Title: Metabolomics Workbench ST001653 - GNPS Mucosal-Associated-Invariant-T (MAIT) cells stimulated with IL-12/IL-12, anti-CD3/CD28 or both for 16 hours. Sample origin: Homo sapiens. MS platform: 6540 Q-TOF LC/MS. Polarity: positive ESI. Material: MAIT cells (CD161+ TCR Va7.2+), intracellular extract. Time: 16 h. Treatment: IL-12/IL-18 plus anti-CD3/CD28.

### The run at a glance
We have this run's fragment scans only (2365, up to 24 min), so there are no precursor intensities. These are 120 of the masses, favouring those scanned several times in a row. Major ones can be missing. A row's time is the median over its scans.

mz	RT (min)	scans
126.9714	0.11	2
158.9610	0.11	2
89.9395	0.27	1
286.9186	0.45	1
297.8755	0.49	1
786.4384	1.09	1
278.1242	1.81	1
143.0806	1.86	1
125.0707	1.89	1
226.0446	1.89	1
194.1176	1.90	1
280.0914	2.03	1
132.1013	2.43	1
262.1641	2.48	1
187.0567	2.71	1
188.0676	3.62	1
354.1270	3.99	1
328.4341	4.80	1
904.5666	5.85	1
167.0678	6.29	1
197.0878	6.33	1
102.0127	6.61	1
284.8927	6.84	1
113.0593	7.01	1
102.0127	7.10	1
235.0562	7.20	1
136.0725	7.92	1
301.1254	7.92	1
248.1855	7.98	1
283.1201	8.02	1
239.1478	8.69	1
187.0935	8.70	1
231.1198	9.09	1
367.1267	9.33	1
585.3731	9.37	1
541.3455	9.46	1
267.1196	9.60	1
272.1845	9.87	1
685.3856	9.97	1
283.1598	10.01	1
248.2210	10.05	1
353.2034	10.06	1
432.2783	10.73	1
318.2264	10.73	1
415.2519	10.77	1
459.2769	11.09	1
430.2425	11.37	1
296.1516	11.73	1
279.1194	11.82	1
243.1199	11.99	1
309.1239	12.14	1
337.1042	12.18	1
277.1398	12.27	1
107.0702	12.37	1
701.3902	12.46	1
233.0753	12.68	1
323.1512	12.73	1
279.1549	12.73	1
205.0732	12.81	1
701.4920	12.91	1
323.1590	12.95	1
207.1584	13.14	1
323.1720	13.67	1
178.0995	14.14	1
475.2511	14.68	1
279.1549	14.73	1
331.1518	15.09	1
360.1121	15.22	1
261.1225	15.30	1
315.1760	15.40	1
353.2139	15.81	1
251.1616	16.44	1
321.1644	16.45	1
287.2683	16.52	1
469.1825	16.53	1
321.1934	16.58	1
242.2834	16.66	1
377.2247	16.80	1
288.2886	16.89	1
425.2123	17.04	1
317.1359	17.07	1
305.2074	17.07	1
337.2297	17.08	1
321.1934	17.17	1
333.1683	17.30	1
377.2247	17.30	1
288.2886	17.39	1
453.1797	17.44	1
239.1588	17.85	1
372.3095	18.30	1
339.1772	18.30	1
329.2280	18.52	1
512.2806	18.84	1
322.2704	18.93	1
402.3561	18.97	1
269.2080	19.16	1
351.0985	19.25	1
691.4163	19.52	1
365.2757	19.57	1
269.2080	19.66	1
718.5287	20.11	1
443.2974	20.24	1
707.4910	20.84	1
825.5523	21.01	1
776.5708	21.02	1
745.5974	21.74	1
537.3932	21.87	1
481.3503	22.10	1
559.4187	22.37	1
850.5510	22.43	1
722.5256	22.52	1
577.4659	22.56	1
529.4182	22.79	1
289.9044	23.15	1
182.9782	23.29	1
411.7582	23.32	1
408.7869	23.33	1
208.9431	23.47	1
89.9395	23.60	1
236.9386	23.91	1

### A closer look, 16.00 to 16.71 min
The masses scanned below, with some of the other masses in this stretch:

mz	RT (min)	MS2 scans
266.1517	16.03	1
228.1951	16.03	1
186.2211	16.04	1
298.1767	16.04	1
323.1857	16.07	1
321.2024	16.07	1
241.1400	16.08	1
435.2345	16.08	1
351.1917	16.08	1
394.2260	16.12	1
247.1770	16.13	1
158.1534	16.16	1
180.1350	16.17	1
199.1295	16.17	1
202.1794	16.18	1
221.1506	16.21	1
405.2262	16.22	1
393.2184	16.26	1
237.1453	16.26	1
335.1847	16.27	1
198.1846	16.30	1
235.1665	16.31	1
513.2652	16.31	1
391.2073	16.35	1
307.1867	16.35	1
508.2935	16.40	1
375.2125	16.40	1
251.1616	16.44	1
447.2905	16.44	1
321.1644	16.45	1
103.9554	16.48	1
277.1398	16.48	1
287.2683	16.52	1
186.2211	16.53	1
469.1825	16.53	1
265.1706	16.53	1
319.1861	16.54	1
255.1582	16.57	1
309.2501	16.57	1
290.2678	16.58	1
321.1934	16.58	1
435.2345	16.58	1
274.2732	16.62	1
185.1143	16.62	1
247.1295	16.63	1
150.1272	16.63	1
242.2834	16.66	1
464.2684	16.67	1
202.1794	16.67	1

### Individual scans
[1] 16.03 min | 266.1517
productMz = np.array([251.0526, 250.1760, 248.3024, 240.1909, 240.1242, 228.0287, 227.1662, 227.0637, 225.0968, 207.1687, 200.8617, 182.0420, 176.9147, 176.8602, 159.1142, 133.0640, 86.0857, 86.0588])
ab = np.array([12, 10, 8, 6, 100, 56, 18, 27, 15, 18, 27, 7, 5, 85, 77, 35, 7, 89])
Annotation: Ion formula C13H25KNO2+; adduct and structure open. Another ion of the same compound would help confirm this. Much of the strong signal is not assigned to this ion.

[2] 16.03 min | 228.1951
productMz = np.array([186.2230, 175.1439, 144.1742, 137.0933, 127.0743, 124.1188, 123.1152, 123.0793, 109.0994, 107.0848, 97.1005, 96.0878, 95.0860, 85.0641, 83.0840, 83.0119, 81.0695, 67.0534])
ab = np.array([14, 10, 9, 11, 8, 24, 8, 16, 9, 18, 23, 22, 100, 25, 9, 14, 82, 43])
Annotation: Ion formula C13H26NO2+; adduct and structure open. Confidence 0.99.
Assigned peaks: 67.0534 C5H7+; 81.0695 C6H9+; 83.0119 C4H3O2+; 85.0641 C5H9O+; 95.0860 C7H11+; 97.1005 C7H13+; 107.0848 C8H11+; 123.0793 C8H11O+; 127.0743 C7H11O2+; 144.1742 C9H22N+ (loss of C4H4O2)

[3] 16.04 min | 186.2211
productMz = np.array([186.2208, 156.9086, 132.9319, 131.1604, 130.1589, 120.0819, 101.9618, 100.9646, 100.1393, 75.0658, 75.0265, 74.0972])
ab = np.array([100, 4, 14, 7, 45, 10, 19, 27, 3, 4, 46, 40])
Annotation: Ion formula C12H28N+; adduct and structure open.

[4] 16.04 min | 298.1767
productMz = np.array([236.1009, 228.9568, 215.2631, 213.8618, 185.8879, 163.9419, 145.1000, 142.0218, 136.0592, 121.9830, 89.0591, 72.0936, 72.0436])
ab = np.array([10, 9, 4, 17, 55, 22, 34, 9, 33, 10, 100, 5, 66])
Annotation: Not annotated.

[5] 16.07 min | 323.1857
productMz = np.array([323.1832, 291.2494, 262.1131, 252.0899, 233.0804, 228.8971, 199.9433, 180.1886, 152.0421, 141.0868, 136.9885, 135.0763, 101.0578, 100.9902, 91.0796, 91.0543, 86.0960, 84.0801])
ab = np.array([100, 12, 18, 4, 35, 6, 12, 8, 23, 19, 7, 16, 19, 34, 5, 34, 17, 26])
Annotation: Not annotated.

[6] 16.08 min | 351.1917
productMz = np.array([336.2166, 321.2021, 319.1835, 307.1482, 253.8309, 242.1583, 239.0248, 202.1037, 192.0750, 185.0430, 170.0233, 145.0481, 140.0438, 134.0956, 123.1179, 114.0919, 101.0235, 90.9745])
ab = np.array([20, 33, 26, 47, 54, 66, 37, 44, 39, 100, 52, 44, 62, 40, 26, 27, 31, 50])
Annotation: No confident match or formula.

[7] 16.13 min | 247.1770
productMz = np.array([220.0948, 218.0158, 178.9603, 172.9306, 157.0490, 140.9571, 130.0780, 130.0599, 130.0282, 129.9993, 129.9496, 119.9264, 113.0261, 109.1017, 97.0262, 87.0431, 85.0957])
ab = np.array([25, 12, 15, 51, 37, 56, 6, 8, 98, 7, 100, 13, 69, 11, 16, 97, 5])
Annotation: No annotation.

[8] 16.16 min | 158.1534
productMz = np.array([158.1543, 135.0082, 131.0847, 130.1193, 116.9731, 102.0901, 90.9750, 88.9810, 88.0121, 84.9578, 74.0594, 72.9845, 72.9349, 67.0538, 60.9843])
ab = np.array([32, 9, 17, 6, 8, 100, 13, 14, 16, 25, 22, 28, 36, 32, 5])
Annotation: Best ion formula, uncertain: C9H20NO+. A better scan would help confirm this.

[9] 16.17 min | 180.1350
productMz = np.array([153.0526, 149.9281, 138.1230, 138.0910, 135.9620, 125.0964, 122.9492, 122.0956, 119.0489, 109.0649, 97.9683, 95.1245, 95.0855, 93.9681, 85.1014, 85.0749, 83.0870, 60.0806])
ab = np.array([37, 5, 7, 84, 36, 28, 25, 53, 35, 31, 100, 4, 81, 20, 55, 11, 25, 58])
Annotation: Best ion formula, uncertain: C9H19NNaO+. Another ion of the same compound would help confirm this. Much of the strong signal is not assigned to this ion.

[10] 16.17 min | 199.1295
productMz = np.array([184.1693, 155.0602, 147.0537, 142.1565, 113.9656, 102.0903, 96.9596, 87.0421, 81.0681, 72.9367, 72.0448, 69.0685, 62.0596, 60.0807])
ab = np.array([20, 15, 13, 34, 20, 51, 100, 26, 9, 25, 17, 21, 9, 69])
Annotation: Unknown.

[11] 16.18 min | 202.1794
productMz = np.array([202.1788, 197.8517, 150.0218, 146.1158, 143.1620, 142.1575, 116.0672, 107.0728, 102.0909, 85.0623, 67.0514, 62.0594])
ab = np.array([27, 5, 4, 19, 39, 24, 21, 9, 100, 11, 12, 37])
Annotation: Likely 4-Hydroxy-1-(2-hydroxyethyl)-2,2,6,6-tetramethylpiperidine, CC1(C)CC(O)CC(C)(C)N1CCO (C11H23NO2, [M+H]+). A better scan would help confirm this. Confidence 0.77.
Candidates for C11H23NO2 [M+H]+, with the chance of each: 4-Hydroxy-1-(2-hydroxyethyl)-2,2,6,6-tetramethylpiperidine, CC1(C)CC(O)CC(C)(C)N1CCO (0.77); none of these (0.23)
Assigned peaks: 62.0594 C2H8NO+; 102.0909 C5H12NO+; 202.1788 precursor

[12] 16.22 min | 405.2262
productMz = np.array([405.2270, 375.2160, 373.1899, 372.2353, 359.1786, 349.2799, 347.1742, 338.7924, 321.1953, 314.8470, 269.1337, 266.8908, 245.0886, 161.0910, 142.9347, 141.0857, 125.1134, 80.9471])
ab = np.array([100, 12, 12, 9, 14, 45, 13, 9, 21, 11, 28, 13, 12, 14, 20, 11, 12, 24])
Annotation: Precursor loses CH2O to 375.2160.

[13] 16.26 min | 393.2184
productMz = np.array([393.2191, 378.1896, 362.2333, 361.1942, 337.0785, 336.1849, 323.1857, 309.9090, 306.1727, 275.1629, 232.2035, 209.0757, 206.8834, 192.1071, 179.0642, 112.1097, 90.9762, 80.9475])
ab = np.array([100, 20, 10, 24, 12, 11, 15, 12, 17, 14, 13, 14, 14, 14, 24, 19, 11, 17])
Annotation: Not annotated.

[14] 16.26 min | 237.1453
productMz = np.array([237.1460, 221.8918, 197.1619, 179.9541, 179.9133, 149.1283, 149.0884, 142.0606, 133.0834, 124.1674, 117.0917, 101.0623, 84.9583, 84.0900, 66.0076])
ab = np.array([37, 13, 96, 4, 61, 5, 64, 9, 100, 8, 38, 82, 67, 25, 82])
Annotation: No confident match or formula.

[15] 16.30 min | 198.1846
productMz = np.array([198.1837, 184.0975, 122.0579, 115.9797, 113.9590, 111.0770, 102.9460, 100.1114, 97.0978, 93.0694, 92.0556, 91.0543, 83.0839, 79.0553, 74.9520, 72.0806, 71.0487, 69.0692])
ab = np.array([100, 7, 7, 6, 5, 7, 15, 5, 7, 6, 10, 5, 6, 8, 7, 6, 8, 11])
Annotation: Best ion formula, uncertain: C12H24NO+.

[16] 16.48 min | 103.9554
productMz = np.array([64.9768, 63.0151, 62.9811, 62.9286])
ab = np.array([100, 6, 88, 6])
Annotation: Likely inorganic or metal-containing ion. Confidence 0.80.

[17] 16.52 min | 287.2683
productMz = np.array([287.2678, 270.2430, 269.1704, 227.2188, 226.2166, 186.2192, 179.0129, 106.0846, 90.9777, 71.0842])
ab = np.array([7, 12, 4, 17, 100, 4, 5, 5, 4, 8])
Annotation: Best ion formula, uncertain: C16H35N2O2+. A better scan would help confirm this. Confidence 0.82.
Assigned peaks: 226.2166 C14H28NO+ (loss of C2H7NO); 270.2430 C16H32NO2+ (loss of NH3); 287.2678 precursor

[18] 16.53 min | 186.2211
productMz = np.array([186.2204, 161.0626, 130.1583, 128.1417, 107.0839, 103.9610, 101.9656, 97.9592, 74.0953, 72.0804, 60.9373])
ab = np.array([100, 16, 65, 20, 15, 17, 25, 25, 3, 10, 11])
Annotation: Ion formula C12H28N+; adduct and structure open.

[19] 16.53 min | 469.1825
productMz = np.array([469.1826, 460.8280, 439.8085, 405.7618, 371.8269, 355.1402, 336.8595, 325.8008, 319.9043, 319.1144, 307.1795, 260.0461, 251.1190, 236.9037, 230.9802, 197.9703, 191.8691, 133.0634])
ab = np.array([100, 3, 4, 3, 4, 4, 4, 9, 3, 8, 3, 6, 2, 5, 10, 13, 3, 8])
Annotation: Best ion formula, uncertain: C24H30NaO8+. A better scan would help confirm this.

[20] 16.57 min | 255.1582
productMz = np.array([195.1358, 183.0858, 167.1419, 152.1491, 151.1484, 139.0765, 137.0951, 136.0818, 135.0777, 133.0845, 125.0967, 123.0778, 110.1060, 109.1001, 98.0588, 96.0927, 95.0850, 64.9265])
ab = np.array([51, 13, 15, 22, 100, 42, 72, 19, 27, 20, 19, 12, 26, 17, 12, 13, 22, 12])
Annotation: Best ion formula, uncertain: C14H23O4+.

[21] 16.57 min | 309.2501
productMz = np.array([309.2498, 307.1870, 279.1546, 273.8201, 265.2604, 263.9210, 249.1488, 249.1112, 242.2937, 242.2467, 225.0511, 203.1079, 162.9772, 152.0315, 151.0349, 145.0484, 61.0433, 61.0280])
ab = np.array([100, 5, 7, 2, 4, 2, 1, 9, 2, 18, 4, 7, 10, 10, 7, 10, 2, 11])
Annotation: Best ion formula, uncertain: C16H34N2NaO2+. Another ion of the same compound would help confirm this.

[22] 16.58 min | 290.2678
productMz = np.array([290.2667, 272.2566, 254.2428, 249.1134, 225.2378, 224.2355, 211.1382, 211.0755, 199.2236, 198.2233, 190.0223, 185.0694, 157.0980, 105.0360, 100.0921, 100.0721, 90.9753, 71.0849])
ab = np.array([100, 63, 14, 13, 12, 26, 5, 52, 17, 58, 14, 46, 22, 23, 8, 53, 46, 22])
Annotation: Best ion formula, uncertain: C16H36NO3+. A better scan would help confirm this. Much of the strong signal is not assigned to this ion.

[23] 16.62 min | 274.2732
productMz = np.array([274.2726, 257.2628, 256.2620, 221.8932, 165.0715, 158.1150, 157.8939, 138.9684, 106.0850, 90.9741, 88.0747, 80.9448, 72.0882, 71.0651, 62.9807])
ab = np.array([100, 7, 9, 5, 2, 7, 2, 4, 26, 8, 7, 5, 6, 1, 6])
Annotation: Ion formula C16H36NO2+; adduct and structure open.

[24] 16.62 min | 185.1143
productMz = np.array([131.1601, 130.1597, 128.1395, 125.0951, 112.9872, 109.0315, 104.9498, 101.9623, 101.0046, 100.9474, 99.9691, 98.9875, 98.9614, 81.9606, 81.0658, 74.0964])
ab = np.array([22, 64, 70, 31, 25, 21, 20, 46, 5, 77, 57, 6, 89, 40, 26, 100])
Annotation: No annotation.

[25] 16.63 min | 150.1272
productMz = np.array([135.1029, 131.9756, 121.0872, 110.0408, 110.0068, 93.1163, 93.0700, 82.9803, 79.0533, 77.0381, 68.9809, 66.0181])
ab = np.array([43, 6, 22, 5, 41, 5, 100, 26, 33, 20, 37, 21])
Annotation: Ion formula C10H16N+; adduct and structure open.

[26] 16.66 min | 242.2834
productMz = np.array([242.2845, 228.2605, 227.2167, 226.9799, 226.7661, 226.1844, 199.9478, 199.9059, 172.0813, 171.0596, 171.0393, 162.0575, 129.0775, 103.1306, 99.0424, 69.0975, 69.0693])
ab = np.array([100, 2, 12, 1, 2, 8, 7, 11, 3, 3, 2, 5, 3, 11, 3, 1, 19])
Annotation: Best ion formula, uncertain: C16H36N+.

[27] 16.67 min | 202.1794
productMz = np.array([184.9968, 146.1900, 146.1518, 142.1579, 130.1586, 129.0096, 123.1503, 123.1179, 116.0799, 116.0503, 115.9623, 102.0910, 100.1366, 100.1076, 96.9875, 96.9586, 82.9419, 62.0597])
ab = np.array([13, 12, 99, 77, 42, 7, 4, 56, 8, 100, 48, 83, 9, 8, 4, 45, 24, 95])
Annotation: Best ion formula, uncertain: C11H24NO2+.

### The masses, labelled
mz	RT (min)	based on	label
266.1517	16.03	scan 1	probably C13H25KNO2+ (the spectrum may be mixed)
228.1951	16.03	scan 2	C13H26NO2+
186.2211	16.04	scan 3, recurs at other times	probably C12H28N+ (perhaps background, or a peak's tail)
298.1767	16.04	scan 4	unknown
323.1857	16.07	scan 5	unknown
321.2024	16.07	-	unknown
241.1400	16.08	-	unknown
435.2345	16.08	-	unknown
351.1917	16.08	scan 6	unknown
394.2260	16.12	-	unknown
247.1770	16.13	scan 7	unknown
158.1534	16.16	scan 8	tentatively C9H20NO+
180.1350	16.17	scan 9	tentatively C9H19NNaO+ (the spectrum may be mixed)
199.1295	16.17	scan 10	unknown
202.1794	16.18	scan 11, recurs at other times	likely 4-Hydroxy-1-(2-hydroxyethyl)-2,2,6,6-tetramethylpiperidine, C11H23NO2 [M+H]+, usually a lab contaminant (perhaps background, or a peak's tail)
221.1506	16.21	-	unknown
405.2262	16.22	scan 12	unknown
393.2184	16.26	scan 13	unknown
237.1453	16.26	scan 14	unknown
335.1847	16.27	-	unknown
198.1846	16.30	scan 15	tentatively C12H24NO+
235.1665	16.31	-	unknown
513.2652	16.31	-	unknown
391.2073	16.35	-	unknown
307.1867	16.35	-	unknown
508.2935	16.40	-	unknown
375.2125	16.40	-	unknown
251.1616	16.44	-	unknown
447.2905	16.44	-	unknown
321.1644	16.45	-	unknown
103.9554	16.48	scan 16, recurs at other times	probably an inorganic or metal-containing ion (perhaps background, or a peak's tail)
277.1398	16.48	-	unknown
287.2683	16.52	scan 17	tentatively C16H35N2O2+
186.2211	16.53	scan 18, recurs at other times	probably C12H28N+ (perhaps background, or a peak's tail)
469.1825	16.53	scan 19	tentatively C24H30NaO8+
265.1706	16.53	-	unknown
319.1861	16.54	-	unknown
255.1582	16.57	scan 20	tentatively C14H23O4+
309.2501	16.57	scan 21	tentatively C16H34N2NaO2+
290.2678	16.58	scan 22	tentatively C16H36NO3+ (the spectrum may be mixed)
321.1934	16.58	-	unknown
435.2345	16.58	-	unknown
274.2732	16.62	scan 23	probably C16H36NO2+
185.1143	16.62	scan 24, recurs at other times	unknown (perhaps background, or a peak's tail)
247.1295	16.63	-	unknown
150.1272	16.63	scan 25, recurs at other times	probably C10H16N+ (perhaps background, or a peak's tail)
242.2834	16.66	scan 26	tentatively C16H36N+
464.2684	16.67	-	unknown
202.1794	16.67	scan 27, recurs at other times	tentatively C11H24NO2+ (perhaps background, or a peak's tail)